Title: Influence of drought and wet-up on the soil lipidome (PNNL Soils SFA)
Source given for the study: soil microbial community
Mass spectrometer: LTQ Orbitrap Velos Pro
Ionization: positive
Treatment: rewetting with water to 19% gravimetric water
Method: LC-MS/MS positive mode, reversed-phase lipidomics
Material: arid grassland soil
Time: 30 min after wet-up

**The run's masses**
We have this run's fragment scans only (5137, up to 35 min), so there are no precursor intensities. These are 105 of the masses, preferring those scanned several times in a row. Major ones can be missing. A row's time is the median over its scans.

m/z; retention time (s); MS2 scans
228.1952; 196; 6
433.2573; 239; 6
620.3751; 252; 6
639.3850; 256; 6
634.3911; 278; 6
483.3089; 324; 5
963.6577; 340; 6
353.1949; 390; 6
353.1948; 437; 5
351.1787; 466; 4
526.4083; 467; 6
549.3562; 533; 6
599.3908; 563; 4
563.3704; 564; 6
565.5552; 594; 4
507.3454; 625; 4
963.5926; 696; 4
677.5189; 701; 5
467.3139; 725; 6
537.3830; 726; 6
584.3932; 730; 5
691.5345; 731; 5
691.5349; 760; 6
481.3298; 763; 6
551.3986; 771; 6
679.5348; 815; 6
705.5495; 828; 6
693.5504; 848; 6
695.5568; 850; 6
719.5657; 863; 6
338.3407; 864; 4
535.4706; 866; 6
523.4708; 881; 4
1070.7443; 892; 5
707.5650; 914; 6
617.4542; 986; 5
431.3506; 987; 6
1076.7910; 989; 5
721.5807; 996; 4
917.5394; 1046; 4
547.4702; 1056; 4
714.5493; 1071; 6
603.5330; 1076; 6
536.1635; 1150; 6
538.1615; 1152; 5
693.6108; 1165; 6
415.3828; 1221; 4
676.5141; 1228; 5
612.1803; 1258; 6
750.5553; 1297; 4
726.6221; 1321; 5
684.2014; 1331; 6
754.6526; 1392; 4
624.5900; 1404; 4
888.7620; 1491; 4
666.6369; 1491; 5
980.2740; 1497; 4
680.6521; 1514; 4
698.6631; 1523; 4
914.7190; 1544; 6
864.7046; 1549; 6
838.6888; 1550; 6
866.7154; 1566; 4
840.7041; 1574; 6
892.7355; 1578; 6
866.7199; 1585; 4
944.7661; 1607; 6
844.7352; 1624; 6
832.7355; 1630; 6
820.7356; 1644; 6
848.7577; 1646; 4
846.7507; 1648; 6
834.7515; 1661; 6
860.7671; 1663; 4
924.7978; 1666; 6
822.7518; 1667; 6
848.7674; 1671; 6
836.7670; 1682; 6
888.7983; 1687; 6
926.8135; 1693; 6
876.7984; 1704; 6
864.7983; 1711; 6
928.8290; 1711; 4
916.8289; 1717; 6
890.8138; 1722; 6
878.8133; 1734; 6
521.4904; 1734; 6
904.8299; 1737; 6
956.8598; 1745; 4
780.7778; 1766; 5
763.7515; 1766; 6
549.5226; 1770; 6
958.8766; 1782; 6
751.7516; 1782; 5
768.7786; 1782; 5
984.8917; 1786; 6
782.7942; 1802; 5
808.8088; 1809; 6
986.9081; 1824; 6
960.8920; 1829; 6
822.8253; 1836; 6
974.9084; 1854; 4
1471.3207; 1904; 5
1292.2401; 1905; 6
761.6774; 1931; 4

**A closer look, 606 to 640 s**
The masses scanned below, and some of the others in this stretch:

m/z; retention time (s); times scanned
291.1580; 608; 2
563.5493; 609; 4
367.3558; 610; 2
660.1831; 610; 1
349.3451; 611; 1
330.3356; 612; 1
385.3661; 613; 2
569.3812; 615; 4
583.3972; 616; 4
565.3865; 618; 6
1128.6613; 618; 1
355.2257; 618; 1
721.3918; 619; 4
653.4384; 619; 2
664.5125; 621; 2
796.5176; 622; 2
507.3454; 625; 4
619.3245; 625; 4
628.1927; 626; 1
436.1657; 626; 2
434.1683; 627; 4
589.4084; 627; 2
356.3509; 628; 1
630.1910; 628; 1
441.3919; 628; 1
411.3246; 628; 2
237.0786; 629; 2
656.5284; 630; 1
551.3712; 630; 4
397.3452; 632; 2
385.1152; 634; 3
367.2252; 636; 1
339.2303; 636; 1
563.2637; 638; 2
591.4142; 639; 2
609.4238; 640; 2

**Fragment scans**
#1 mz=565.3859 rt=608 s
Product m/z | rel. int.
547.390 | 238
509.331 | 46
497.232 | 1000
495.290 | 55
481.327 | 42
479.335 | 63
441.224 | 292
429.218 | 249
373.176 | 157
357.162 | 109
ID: Tentative composition C36H53O5+. A better scan would help confirm this. Some main peaks are unassigned, so the spectrum may be mixed.

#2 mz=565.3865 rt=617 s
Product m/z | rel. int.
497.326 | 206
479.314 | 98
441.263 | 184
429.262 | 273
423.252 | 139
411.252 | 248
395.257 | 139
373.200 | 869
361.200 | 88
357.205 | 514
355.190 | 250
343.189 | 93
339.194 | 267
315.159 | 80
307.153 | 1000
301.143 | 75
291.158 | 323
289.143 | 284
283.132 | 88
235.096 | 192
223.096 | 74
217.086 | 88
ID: Tentative composition C36H53O5+. Confidence 0.88. Class: Prenol lipids.
Peaks: 217.086 = C13H13O3+; 223.096 = C12H15O4+; 235.096 = C13H15O4+; 283.132 = C18H19O3+; 289.143 = C17H21O4+; 291.158 = C17H23O4+; 301.143 = C18H21O4+; 307.153 = C17H23O5+; 315.159 = C19H23O4+; 339.194 = C22H27O3+; 343.189 = C21H27O4+; 355.190 = C22H27O4+; 357.205 = C22H29O4+; 361.200 = C21H29O5+; 373.200 = C22H29O5+; 395.257 = C26H35O3+; 411.252 = C26H35O4+; 423.252 = C27H35O4+; 429.262 = C26H37O5+; 441.263 = C27H37O5+; 479.314 = C31H43O4+ loss of C5H10O; 497.326 = C31H45O5+ loss of C5H8

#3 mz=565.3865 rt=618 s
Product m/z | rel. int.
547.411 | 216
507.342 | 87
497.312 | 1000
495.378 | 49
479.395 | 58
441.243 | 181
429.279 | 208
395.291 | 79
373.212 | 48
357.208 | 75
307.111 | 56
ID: Tentative composition C36H53O5+. A better scan would help confirm this. Some main peaks are unassigned, so the spectrum may be mixed.

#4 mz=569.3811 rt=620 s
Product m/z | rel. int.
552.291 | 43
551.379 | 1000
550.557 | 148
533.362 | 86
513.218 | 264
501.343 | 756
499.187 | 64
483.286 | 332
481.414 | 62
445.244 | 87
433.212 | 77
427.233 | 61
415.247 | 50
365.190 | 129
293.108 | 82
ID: The ion is C35H53O6+. A better scan would help confirm this. Some main peaks are unassigned, so the spectrum may be mixed.

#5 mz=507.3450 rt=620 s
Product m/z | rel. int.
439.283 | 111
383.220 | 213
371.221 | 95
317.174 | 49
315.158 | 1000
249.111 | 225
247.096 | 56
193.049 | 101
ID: Level 4: C33H47O4+.
Peaks: 193.049 = C10H9O4+; 247.096 = C14H15O4+; 249.111 = C14H17O4+; 315.158 = C19H23O4+; 317.174 = C19H25O4+; 371.221 = C23H31O4+; 383.220 = C24H31O4+; 439.283 = C28H39O4+ loss of C5H8

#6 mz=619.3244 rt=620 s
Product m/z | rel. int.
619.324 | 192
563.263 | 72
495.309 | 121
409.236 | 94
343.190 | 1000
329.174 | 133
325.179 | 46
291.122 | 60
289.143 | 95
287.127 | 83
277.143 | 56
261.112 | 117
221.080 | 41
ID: Ranked ion formulas (unconfirmed): C37H47O8+ 0.61. If right, neutral C37H46O8, [M+H]+. If C37H47O8+: fragments: 563.263 C33H39O8+, 495.309 C31H43O5+, 409.236 C26H33O4+, 343.190 C21H27O4+, 329.174 C20H25O4+, 325.179 C21H25O3+, 291.122 C16H19O5+, 289.143 C17H21O4+, 287.127 C17H19O4+, 277.143 C16H21O4+, 261.112 C15H17O4+, 221.080 C12H13O4+. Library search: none.

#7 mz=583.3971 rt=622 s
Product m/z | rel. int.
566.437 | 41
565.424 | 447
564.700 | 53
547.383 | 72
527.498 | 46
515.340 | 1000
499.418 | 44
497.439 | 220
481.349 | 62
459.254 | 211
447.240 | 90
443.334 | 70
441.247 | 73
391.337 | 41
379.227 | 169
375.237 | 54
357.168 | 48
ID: Tentative composition C36H55O6+.

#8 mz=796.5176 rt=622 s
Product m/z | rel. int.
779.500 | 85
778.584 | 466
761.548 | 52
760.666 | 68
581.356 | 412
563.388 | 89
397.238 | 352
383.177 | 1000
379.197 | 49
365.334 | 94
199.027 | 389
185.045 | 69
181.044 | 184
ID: The ion is C43H74NO12+. Confidence 0.98. Class: Macrolides and analogues. A better scan would help confirm this.
Peaks: 379.197 = C17H31O9+; 383.177 = C30H23+; 397.238 = C25H33O4+; 581.356 = C31H51NO9+•

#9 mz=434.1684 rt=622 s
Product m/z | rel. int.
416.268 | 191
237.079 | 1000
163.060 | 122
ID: No confident formula. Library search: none.

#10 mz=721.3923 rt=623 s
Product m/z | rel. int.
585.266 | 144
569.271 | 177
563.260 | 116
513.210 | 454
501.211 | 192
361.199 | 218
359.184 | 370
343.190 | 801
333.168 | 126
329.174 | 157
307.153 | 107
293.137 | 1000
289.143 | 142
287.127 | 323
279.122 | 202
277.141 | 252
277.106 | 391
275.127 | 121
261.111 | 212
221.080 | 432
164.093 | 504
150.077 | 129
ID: No confident formula. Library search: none.

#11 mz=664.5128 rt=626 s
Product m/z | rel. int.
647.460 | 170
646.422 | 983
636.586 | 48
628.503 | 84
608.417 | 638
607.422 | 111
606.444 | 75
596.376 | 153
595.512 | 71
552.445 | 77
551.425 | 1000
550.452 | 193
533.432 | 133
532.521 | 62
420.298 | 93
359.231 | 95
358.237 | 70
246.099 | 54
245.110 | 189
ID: Tentative composition C39H70NO7+. A better scan would help confirm this.

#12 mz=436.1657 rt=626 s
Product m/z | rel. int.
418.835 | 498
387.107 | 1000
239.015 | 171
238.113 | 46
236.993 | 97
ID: Tentative composition C24H23FN3O4+. Some main peaks are unassigned, so the spectrum may be mixed.

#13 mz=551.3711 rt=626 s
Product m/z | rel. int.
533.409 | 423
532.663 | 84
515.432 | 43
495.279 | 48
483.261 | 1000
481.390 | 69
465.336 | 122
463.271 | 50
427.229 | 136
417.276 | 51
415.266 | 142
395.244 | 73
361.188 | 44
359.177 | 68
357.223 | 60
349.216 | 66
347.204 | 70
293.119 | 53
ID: Tentative composition C35H51O5+. A better scan would help confirm this. Some main peaks are unassigned, so the spectrum may be mixed.

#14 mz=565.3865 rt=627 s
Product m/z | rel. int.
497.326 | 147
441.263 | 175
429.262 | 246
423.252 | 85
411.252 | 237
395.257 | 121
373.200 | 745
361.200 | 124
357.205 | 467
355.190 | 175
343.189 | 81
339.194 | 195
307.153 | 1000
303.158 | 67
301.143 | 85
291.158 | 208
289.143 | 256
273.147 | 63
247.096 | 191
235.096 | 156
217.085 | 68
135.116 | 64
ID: Tentative composition C36H53O5+. Confidence 0.88. Class: Prenol lipids.
Peaks: 135.116 = C10H15+; 217.085 = C13H13O3+; 235.096 = C13H15O4+; 247.096 = C14H15O4+; 273.147 = C17H21O3+; 289.143 = C17H21O4+; 291.158 = C17H23O4+; 301.143 = C18H21O4+; 303.158 = C18H23O4+; 307.153 = C17H23O5+; 339.194 = C22H27O3+; 343.189 = C21H27O4+; 355.190 = C22H27O4+; 357.205 = C22H29O4+; 361.200 = C21H29O5+; 373.200 = C22H29O5+; 395.257 = C26H35O3+; 411.252 = C26H35O4+; 423.252 = C27H35O4+; 429.262 = C26H37O5+; 441.263 = C27H37O5+; 497.326 = C31H45O5+ loss of C5H8

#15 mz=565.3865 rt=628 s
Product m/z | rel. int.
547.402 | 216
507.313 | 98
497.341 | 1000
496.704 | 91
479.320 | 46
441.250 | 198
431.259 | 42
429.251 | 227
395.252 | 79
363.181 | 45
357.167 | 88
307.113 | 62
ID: Tentative composition C36H53O5+. A better scan would help confirm this. Confidence 0.87.
Peaks: 357.167 = C21H25O5+; 497.341 = C35H45O2+

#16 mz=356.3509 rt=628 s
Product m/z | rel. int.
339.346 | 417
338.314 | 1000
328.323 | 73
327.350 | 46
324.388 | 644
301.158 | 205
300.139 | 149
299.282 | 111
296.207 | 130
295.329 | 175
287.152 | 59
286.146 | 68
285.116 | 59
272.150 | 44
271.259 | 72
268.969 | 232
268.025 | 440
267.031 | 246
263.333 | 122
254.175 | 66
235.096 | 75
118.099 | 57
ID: Tentative composition C22H46NO2+.

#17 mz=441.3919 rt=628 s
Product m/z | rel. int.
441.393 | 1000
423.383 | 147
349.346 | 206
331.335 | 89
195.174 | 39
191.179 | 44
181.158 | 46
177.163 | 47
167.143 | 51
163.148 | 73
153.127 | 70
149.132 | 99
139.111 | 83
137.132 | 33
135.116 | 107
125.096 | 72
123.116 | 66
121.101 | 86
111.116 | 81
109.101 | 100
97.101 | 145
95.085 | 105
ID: Tentatively the lipid MG 24:1 (C27H52O4, [M+H]+). Confidence 0.67.
Peaks: 95.085 = C7H11+; 97.101 = C7H13+; 109.101 = C8H13+; 111.116 = C8H15+; 121.101 = C9H13+; 123.116 = C9H15+; 125.096 = C8H13O+; 135.116 = C10H15+; 137.132 = C10H17+; 139.111 = C9H15O+; 149.132 = C11H17+; 153.127 = C10H17O+; 163.148 = C12H19+; 167.143 = C11H19O+; 177.163 = C13H21+; 181.158 = C12H21O+; 191.179 = C14H23+; 195.174 = C13H23O+; 331.335 = C24H43+; 349.346 = C24H45O+ loss of C3H8O3; 423.383 = C27H51O3+ loss of H2O; 441.393 = C27H53O4+ precursor

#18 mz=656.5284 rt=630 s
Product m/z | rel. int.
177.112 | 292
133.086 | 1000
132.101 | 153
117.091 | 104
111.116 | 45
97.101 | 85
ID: Tentatively CCCCCCCCCCCCCCCCOCCOCCOCCOCCOCCOCCOCCOCCOCCO or a related isomer (C34H70O10, [M+NH4]+). Confidence 0.62.
Peaks: 97.101 = C7H13+; 111.116 = C8H15+; 117.091 = C6H13O2+

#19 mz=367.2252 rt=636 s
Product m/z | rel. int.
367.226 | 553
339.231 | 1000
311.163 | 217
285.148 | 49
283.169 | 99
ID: The ion is C24H31O3+. Confidence 0.99.
Peaks: 283.169 = C19H23O2+ loss of C5H8O; 285.148 = C18H21O3+ loss of C6H10; 311.163 = C20H23O3+ loss of C4H8; 339.231 = C23H31O2+ loss of CO; 367.226 = C24H31O3+ precursor

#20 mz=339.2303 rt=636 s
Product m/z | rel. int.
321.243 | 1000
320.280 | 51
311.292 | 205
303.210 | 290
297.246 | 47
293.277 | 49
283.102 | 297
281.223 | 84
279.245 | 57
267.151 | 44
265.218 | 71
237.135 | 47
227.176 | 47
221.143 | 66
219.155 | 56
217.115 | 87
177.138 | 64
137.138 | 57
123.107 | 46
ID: Tentative composition C23H31O2+. May be an in-source fragment.

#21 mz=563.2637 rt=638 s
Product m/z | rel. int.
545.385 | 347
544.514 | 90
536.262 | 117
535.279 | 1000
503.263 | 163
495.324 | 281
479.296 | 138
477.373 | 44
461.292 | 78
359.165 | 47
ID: Tentative composition C34H35N4O4+. A better scan would help confirm this. Some main peaks are unassigned, so the spectrum may be mixed.

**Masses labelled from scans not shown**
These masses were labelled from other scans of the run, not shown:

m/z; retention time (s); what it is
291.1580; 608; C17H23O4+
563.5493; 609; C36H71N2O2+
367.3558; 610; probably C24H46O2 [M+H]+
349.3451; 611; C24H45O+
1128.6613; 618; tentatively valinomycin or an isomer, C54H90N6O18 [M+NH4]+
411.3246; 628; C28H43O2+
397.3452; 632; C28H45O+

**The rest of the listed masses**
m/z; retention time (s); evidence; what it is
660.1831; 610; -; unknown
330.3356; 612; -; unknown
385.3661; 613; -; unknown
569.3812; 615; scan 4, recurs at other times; probably C35H53O6+ (the spectrum may be mixed) (perhaps background, or a peak's tail)
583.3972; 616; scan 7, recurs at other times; tentatively C36H55O6+ (perhaps background, or a peak's tail)
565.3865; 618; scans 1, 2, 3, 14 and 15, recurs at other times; tentatively C36H53O5+ (the spectrum may be mixed) (perhaps background, or a peak's tail)
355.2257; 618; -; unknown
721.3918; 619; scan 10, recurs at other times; unknown (perhaps background, or a peak's tail)
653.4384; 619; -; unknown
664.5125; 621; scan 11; tentatively C39H70NO7+
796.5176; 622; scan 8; probably C43H74NO12+
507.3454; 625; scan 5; C33H47O4+
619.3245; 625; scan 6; unknown
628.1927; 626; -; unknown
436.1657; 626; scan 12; tentatively C24H23FN3O4+ (the spectrum may be mixed)
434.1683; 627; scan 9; unknown
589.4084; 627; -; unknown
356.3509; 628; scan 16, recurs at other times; tentatively C22H46NO2+ (perhaps background, or a peak's tail)
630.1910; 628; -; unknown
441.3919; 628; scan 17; tentatively MG 24:1, C27H52O4 [M+H]+
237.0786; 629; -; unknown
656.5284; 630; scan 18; tentatively CCCCCCCCCCCCCCCCOCCOCCOCCOCCOCCOCCOCCOCCOCCO or an isomer, C34H70O10 [M+NH4]+, usually a lab contaminant
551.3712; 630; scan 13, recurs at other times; tentatively C35H51O5+ (the spectrum may be mixed) (perhaps background, or a peak's tail)
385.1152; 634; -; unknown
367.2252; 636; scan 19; C24H31O3+
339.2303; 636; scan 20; tentatively C23H31O2+
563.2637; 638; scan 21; tentatively C34H35N4O4+ (the spectrum may be mixed)
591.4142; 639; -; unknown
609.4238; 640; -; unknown